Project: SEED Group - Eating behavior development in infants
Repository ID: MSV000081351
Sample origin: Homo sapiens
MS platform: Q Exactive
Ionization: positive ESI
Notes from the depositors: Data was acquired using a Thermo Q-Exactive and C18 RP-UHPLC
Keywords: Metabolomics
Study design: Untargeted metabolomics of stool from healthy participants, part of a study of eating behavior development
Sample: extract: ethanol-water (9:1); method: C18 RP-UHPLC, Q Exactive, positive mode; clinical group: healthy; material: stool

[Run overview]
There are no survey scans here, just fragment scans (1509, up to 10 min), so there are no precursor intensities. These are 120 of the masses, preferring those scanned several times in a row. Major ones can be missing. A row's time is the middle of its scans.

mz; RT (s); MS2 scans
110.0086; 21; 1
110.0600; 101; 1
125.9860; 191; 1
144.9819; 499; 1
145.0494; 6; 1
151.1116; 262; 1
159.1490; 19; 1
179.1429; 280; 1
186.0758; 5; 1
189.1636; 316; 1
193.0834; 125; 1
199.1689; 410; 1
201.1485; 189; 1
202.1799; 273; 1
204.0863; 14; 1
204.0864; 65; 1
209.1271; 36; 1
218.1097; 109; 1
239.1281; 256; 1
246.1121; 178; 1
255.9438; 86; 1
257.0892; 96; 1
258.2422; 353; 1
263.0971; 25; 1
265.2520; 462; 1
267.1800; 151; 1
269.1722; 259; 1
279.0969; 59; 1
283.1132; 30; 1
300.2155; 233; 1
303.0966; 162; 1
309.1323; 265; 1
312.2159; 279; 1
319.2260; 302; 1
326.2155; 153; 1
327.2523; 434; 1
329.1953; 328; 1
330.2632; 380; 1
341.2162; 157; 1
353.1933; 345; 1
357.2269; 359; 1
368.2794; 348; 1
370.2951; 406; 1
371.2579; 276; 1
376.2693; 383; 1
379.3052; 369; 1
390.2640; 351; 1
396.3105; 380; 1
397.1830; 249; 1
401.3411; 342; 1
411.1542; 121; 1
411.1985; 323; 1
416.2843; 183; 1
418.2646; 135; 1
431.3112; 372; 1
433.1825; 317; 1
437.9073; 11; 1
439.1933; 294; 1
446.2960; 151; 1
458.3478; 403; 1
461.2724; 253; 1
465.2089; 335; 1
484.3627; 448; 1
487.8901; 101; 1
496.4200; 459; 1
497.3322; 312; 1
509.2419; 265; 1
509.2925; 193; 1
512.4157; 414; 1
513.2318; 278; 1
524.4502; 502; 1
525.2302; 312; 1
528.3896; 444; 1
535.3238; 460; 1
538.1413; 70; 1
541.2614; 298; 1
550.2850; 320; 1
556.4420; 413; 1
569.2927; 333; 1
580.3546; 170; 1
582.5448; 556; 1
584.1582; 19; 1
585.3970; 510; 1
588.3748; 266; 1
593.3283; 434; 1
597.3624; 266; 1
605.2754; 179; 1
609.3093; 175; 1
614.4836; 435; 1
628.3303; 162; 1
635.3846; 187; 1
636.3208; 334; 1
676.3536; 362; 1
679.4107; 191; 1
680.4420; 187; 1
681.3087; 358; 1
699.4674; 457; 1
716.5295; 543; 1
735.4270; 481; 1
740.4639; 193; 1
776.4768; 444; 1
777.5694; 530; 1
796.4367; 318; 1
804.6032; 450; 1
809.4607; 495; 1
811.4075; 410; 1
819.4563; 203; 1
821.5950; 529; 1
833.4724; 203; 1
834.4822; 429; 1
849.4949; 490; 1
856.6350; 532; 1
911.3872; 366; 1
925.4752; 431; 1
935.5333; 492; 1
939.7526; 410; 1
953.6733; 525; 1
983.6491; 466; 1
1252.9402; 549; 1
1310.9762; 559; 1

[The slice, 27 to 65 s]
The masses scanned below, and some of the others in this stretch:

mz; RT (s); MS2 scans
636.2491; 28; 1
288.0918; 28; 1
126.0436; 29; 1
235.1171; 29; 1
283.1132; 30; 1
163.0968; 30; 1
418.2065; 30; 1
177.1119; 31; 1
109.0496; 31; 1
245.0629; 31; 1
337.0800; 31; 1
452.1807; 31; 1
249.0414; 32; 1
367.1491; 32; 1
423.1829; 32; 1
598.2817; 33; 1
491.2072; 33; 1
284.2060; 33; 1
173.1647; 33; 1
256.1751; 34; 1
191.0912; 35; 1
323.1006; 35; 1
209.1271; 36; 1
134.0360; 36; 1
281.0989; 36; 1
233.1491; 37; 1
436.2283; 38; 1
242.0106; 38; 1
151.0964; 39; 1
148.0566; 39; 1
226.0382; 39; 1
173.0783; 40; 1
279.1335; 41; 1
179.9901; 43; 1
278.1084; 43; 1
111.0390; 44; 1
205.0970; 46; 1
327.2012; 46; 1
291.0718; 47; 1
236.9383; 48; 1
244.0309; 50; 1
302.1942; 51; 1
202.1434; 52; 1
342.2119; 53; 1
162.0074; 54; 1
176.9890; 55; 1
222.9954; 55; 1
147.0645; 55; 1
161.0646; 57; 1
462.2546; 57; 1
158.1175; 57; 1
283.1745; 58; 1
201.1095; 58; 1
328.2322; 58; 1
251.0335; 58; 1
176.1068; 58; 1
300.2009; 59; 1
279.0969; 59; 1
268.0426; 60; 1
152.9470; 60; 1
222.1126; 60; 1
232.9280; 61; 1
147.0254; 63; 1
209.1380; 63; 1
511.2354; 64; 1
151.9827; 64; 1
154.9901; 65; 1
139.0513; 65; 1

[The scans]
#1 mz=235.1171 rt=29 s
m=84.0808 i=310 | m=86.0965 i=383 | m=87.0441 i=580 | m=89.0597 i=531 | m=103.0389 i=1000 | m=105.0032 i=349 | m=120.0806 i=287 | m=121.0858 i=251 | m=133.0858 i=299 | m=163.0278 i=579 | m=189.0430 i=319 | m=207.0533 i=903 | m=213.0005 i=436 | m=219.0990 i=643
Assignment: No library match. No confident formula. Precursor loses C6H10O4 to 89.0597. Fragments with one fitting formula: 120.0806 C8H10N+, 103.0389 C4H7O3+, 89.0597 C4H9O2+, 87.0441 C4H7O2+, 86.0965 C5H12N+, 84.0808 C5H10N+. Commonly read as 120.0806 (phenylalanine immonium), 89.0597 (polyethylene glycol unit), 86.0965 (leucine or isoleucine immonium), though other structures fit.

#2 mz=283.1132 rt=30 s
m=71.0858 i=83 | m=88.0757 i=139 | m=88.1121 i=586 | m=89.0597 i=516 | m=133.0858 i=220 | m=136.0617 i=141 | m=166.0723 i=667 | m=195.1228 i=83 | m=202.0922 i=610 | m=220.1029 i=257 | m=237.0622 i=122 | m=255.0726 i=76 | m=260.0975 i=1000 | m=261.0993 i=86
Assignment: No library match. No confident formula. Fragments with one fitting formula: 166.0723 C6H8N5O+, 136.0617 C5H6N5+, 89.0597 C4H9O2+, 88.0757 C4H10NO+, 71.0858 C5H11+. Commonly read as 89.0597 (polyethylene glycol unit), though other structures fit.

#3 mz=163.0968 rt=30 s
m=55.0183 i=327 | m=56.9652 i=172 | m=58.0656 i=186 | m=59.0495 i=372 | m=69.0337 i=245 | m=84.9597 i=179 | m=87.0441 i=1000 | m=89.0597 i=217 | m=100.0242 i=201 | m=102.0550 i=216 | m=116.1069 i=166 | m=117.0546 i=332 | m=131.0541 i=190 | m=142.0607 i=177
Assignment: Ion C7H15O4+, likely [M+H]+ of C7H14O4; structure open.
Annotated peaks: 117.0546: C5H9O3+; 89.0597: C4H9O2+; 87.0441: C4H7O2+; 69.0337: C4H5O+; 59.0495: C3H7O+; 55.0183: C3H3O+

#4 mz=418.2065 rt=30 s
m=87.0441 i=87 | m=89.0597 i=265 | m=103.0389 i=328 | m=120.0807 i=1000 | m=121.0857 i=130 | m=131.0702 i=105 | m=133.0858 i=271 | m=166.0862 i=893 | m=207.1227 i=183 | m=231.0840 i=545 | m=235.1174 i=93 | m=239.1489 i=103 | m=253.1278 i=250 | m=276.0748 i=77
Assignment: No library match. No confident formula. Fragments with one fitting formula: 131.0702 C6H11O3+, 120.0807 C8H10N+, 103.0389 C4H7O3+, 89.0597 C4H9O2+, 87.0441 C4H7O2+. Commonly read as 120.0807 (phenylalanine immonium), 89.0597 (polyethylene glycol unit), though other structures fit.

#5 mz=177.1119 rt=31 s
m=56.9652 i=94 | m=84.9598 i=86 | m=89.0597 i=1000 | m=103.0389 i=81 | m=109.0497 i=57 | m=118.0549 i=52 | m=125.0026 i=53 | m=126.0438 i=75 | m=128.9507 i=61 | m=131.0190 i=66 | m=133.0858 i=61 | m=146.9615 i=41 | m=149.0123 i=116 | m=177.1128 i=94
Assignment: Ion formula C8H17O4+; adduct and structure open. May be an in-source fragment.
Annotated peaks: 177.1128: C8H17O4+ (precursor); 109.0497: C3H9O4+; 103.0389: C4H7O3+; 89.0597: C4H9O2+

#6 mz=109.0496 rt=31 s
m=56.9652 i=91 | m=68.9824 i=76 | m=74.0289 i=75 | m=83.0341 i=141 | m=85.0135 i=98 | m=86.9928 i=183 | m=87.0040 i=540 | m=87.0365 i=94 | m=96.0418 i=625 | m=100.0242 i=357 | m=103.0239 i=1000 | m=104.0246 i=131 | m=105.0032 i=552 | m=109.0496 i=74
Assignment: Probably not a sample metabolite as such: magnesium adduct ion, MgC5H9O+.

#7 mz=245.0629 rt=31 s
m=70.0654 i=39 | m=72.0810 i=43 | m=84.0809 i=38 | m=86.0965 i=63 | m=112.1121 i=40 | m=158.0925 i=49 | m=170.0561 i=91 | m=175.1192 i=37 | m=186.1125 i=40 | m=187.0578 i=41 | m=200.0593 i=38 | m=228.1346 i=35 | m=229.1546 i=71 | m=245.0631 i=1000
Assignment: Ion formula probably C9H10N4NaO3+. This ion alone may not settle the call.

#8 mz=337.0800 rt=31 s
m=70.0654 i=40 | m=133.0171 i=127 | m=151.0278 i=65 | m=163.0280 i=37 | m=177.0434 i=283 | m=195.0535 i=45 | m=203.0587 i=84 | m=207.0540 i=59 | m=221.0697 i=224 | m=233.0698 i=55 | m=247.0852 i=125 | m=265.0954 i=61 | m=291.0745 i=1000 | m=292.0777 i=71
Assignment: Reads as metal adduct ion.

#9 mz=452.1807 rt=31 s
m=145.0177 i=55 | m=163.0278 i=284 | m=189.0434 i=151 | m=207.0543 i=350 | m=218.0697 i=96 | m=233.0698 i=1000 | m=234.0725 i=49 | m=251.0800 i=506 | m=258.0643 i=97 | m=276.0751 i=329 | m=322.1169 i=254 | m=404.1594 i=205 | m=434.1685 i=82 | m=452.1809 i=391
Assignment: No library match. Tentative formulas, best first: C20H32NNaO7P+ 0.15.

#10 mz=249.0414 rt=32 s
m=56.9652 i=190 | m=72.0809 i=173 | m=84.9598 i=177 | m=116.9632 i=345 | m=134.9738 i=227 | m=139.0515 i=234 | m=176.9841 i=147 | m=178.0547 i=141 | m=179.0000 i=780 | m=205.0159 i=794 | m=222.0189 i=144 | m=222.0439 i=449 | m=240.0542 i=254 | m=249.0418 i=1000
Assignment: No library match. No confident formula.

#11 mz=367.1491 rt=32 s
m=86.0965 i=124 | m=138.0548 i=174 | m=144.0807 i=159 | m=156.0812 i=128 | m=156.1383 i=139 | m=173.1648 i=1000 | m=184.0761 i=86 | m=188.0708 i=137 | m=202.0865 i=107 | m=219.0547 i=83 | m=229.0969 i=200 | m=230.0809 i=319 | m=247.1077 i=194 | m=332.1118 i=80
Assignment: Ion C17H23N2O7+, likely [M+H]+ of C17H22N2O7; structure open.
Annotated peaks: 332.1118: C17H18NO6+; 247.1077: C13H15N2O3+; 230.0809: C13H12NO3+; 229.0969: C13H13N2O2+; 202.0865: C12H12NO2+; 188.0708: C11H10NO2+; 184.0761: C12H10NO+; 156.1383: C9H18NO+; 156.0812: C11H10N+; 144.0807: C10H10N+; 138.0548: C7H8NO2+; 86.0965: C5H12N+

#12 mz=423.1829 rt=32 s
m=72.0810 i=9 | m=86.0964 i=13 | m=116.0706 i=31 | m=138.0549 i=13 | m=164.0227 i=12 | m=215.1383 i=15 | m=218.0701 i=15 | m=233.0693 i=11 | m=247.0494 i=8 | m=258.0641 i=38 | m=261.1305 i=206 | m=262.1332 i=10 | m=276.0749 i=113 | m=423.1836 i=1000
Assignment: Ion C16H32NaO11+, likely [M+Na]+ of C16H32O11; structure open. Likely class: Organooxygen compounds. This ion alone may not settle the call.
Annotated peaks: 423.1836: C16H32NaO11+ (precursor); 261.1305: C10H22NaO6+

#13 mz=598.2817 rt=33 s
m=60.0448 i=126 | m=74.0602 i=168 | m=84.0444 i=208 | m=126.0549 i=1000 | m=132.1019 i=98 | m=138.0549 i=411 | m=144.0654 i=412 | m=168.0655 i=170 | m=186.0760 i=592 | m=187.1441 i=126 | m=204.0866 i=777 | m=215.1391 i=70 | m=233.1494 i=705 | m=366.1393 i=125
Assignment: Ion C24H44N3O14+, likely [M+H]+ of C24H43N3O14; structure open. Likely class: Organooxygen compounds.
Annotated peaks: 366.1393: C14H24NO10+; 233.1494: C10H21N2O4+; 215.1391: C10H19N2O3+; 204.0866: C8H14NO5+; 187.1441: C9H19N2O2+; 186.0760: C8H12NO4+; 168.0655: C8H10NO3+; 144.0654: C6H10NO3+; 138.0549: C7H8NO2+; 132.1019: C6H14NO2+; 126.0549: C6H8NO2+; 84.0444: C4H6NO+; 74.0602: C3H8NO+; 60.0448: C2H6NO+
Possible structures for C24H43N3O14 [M+H]+ (probability): CCC(C)C(NC(=O)C(N)C(C)OC1OC(CO)C(O)C(OC2OC(CO)C(O)C(O)C2O)C1NC(C)=O)C(=O)O (in silico) 0.08; CC(=O)NC1C(OC(C)C(N)C(=O)NC(CC(C)C)C(=O)O)OC(CO)C(O)C1OC1OC(CO)C(O)C(O)C1O (in silico) 0.04; not listed 0.88

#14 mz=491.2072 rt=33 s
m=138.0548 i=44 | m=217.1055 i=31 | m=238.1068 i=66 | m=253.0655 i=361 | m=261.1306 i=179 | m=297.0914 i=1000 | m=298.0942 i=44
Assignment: Ion formula probably C20H36NaO12+. This ion alone may not settle the call. Some main peaks are unassigned, so the spectrum may be mixed.

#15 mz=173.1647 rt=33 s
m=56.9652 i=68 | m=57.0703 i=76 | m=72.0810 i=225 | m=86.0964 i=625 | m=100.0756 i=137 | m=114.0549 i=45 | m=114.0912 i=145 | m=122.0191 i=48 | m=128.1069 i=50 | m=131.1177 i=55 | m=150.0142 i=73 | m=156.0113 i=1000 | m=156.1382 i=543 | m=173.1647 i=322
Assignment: Ion C9H21N2O+, likely [M+H]+ of C9H20N2O; structure open. Likely class: Carboximidic acids and derivatives. This scan alone may not settle the call.
Annotated peaks: 173.1647: C9H21N2O+ (precursor); 156.1382: C9H18NO+; 131.1177: C6H15N2O+; 128.1069: C7H14NO+; 114.0912: C6H12NO+; 100.0756: C5H10NO+; 86.0964: C5H12N+; 72.0810: C4H10N+; 57.0703: C4H9+

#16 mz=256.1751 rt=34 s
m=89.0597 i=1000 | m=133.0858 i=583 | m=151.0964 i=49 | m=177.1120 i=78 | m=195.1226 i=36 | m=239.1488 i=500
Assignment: [M+NH4]+ of C10H22O6; probably pentaethylene glycol, OCCOCCOCCOCCOCCO or a near isomer. Likely class: Organooxygen compounds.
Annotated peaks: 239.1488: C10H23O6+; 177.1120: C8H17O4+; 151.0964: C6H15O4+; 89.0597: C4H9O2+
Possible structures for C10H22O6 [M+NH4]+ (probability): pentaethylene glycol, OCCOCCOCCOCCOCCO 0.46; not listed 0.54

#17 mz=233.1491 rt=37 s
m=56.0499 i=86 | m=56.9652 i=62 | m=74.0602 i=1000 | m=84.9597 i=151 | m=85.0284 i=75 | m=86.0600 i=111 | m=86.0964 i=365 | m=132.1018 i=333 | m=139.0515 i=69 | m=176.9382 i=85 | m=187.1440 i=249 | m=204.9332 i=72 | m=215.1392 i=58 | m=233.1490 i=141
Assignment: Ion formula C10H21N2O4+; adduct and structure open. Likely class: Carboxylic acids and derivatives.
Annotated peaks: 233.1490: C10H21N2O4+ (precursor); 215.1392: C10H19N2O3+; 187.1440: C9H19N2O2+; 132.1018: C6H14NO2+; 86.0964: C5H12N+; 86.0600: C4H8NO+; 85.0284: C4H5O2+; 74.0602: C3H8NO+; 56.0499: C3H6N+

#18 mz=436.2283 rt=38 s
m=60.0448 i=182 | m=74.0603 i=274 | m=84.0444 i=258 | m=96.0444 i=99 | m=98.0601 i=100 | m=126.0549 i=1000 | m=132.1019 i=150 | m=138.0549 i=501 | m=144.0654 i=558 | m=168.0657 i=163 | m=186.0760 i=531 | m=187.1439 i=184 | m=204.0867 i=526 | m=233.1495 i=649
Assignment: Ion C18H34N3O9+, likely [M+H]+ of C18H33N3O9; structure open. Likely class: Organooxygen compounds.
Annotated peaks: 233.1495: C10H21N2O4+; 204.0867: C8H14NO5+; 187.1439: C9H19N2O2+; 186.0760: C8H12NO4+; 168.0657: C8H10NO3+; 144.0654: C6H10NO3+; 138.0549: C7H8NO2+; 132.1019: C6H14NO2+; 126.0549: C6H8NO2+; 98.0601: C5H8NO+; 96.0444: C5H6NO+; 84.0444: C4H6NO+; 74.0603: C3H8NO+; 60.0448: C2H6NO+
Possible structures for C18H33N3O9 [M+H]+ (probability): CC(=O)NC1C(OC(C)C(N)C(=O)NC(CC(C)C)C(=O)O)OC(CO)C(O)C1O (in silico) 0.10; CCC(C)C(NC(=O)C(N)C(C)OC1OC(CO)C(O)C(O)C1NC(C)=O)C(=O)O (in silico) 0.06; not listed 0.84

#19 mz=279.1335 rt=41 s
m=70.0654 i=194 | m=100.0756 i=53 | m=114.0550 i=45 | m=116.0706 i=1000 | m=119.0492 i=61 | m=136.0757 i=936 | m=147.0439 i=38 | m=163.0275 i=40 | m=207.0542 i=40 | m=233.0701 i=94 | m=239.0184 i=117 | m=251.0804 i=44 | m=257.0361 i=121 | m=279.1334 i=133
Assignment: Tentative: tyrosyl-proline (C14H18N2O4, [M+H]+), NC(Cc1ccc(O)cc1)C(=O)N1CCCC1C(=O)O, or a close isomer.
Annotated peaks: 279.1334: C14H19N2O4+ (precursor); 147.0439: C9H7O2+; 136.0757: C8H10NO+; 119.0492: C8H7O+; 116.0706: C5H10NO2+; 114.0550: C5H8NO2+; 70.0654: C4H8N+

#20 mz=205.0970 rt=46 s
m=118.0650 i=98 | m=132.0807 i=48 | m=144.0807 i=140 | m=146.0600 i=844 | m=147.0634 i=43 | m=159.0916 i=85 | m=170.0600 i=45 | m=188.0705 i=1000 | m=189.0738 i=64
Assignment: [M+H]+ of Tryptophan (C11H12N2O2); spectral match. c1cccc2c(CC(N)C(=O)O)c[nH]c12 Alternative with the same formula: O=C(O)CNCc1c[nH]c2ccccc12.
Annotated peaks: 188.0705: C11H10NO2+; 170.0600: C11H8NO+; 159.0916: C10H11N2+; 146.0600: C9H8NO+; 144.0807: C10H10N+; 132.0807: C9H10N+; 118.0650: C8H8N+

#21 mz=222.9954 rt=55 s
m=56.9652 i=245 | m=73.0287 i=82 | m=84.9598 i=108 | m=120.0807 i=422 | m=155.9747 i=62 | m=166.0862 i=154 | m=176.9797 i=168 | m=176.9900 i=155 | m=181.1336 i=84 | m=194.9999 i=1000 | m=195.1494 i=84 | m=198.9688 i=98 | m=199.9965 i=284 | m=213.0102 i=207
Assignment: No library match. No confident formula. Precursor loses CO to 194.9999, CH2O2 to 176.9900.

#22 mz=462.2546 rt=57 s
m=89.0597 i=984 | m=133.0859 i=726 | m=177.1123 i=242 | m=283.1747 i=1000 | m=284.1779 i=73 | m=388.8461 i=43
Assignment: Ion C18H40NO12+, likely [M+NH4]+ of C18H36O12; structure open. Likely class: Organooxygen compounds.
Annotated peaks: 283.1747: C12H27O7+; 177.1123: C8H17O4+; 89.0597: C4H9O2+
Possible structures for C18H36O12 [M+NH4]+ (probability): OCCOCCOCCOCCOCCOCCOC1OC(CO)C(O)C(O)C1O (in silico) 0.20; not listed 0.80

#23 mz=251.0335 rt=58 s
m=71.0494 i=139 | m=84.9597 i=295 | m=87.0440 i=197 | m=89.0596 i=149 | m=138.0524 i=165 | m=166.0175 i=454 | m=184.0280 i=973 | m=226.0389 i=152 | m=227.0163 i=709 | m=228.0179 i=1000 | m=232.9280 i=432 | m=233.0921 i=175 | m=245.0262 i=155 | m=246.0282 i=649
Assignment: Reads as metal adduct ion.

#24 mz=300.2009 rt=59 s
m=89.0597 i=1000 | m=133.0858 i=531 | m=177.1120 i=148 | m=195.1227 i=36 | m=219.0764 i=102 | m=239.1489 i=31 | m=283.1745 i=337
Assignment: C12H26O7, seen as [M+NH4]+; assigned to Hexaethylene glycol, OCCOCCOCCOCCOCCOCCO. Likely class: Organooxygen compounds.
Annotated peaks: 283.1745: C12H27O7+; 89.0597: C4H9O2+ (piece *CCOCCO)
Possible structures for C12H26O7 [M+NH4]+ (probability): Hexaethylene glycol, OCCOCCOCCOCCOCCOCCO 0.94; not listed 0.06

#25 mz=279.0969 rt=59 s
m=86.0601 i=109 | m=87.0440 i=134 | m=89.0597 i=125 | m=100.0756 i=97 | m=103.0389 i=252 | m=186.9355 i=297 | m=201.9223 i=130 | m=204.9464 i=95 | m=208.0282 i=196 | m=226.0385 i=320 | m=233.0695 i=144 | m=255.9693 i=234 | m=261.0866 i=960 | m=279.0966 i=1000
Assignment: Ion formula probably C13H15N2O5+.
Annotated peaks: 279.0966: C13H15N2O5+ (precursor); 261.0866: C13H13N2O4+; 103.0389: C4H7O3+; 100.0756: C5H10NO+; 89.0597: C4H9O2+; 87.0440: C4H7O2+; 86.0601: C4H8NO+
Possible structures for C13H14N2O5 [M+H]+ (probability): 3-(6,7-dimethoxy-3-oxo-4H-quinoxalin-2-yl)propanoic acid, COc1cc2nc(CCC(=O)O)c(=O)[nH]c2cc1OC 0.14; not listed 0.86

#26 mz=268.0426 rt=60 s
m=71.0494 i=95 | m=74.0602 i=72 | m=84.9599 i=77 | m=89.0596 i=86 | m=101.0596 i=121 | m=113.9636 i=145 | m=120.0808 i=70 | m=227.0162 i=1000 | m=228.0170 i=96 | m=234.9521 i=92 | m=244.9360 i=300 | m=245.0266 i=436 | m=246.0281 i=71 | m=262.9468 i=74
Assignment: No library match. No confident formula. Fragments with one fitting formula: 101.0596 C5H9O2+, 89.0596 C4H9O2+, 74.0602 C3H8NO+, 71.0494 C4H7O+.

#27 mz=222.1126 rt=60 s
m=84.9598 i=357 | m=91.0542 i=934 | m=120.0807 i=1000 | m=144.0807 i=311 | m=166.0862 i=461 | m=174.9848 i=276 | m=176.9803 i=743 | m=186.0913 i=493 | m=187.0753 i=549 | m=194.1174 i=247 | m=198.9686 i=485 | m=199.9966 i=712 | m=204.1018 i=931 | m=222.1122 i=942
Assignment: Ion formula C12H16NO3+; adduct and structure open.
Annotated peaks: 222.1122: C12H16NO3+ (precursor); 204.1018: C12H14NO2+; 194.1174: C11H16NO2+; 187.0753: C12H11O2+; 186.0913: C12H12NO+; 166.0862: C9H12NO2+; 144.0807: C10H10N+; 120.0807: C8H10N+; 91.0542: C7H7+

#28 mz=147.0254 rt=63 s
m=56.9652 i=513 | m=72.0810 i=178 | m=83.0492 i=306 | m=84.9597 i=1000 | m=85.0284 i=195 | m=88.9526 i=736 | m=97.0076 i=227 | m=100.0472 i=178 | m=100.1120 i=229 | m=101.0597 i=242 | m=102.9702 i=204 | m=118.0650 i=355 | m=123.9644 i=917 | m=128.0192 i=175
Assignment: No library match. No confident formula.

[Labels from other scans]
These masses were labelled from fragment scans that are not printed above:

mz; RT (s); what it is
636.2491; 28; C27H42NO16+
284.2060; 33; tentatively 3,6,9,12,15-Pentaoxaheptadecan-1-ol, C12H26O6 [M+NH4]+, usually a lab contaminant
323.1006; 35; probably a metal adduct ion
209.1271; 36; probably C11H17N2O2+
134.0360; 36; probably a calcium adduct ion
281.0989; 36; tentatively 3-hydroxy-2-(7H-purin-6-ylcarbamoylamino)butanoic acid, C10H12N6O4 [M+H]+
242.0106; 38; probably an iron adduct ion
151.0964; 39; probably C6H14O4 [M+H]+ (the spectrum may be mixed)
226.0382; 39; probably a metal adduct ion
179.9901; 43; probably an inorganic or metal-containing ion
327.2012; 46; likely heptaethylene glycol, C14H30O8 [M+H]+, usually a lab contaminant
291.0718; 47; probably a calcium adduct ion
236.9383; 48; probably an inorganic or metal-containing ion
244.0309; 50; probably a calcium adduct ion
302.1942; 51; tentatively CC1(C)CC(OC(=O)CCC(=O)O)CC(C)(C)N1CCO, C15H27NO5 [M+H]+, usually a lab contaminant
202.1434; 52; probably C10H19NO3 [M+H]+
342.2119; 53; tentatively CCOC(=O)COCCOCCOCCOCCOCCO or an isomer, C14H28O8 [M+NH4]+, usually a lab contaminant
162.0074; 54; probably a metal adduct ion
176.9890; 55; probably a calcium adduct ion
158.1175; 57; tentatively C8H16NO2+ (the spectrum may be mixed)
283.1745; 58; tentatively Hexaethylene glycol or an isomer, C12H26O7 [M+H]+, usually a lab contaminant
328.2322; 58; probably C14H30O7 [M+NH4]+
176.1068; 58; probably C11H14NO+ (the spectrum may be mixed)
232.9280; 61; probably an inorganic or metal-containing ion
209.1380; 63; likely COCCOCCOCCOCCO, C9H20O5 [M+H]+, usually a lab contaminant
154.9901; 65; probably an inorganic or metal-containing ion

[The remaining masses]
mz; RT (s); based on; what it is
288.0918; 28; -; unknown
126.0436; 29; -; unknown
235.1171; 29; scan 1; unknown
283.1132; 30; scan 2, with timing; probably [M+2Na-H]+ of the molecule that gives 256.1751 (likely pentaethylene glycol or an isomer), usually a lab contaminant
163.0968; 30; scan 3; probably C7H14O4 [M+H]+
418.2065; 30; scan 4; unknown
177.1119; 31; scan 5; C8H17O4+
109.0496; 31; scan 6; probably a magnesium adduct ion
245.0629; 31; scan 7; tentatively C9H10N4NaO3+
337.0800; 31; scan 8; probably a metal adduct ion
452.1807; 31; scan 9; unknown
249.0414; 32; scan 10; unknown
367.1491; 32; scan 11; probably C17H22N2O7 [M+H]+
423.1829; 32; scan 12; probably C16H32O11 [M+Na]+
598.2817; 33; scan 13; probably C24H43N3O14 [M+H]+
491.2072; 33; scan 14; tentatively C20H36NaO12+ (the spectrum may be mixed)
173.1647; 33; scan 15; probably C9H20N2O [M+H]+
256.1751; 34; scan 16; likely pentaethylene glycol or an isomer, C10H22O6 [M+NH4]+, usually a lab contaminant
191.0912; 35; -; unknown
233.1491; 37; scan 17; C10H21N2O4+
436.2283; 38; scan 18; probably C18H33N3O9 [M+H]+
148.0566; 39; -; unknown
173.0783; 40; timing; probably [M+Na]+ of the molecule that gives 151.0964 (C6H14O4)
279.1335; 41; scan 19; tentatively tyrosyl-proline or an isomer, C14H18N2O4 [M+H]+
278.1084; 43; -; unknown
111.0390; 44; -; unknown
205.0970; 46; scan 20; putatively Tryptophan or an isomer, C11H12N2O2 [M+H]+
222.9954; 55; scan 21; unknown
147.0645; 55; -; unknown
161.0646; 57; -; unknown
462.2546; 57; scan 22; probably C18H36O12 [M+NH4]+
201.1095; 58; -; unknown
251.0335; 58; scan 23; probably a metal adduct ion
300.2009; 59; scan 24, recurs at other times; Hexaethylene glycol, C12H26O7 [M+NH4]+, usually a lab contaminant (perhaps background, or a peak's tail)
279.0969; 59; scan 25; tentatively C13H15N2O5+
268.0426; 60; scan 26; unknown
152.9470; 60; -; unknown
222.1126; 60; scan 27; C12H16NO3+
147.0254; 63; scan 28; unknown
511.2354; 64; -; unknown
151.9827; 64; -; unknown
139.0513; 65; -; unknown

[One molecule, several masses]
- At 34 s, 2 masses probably come from one molecule, likely pentaethylene glycol or an isomer (C10H22O6), usually a lab contaminant: 256.1751 [M+NH4]+ and 283.1132 [M+2Na-H]+.
- At 39 s, 2 masses probably come from one molecule, C6H14O4: 151.0964 [M+H]+ and 173.0783 [M+Na]+.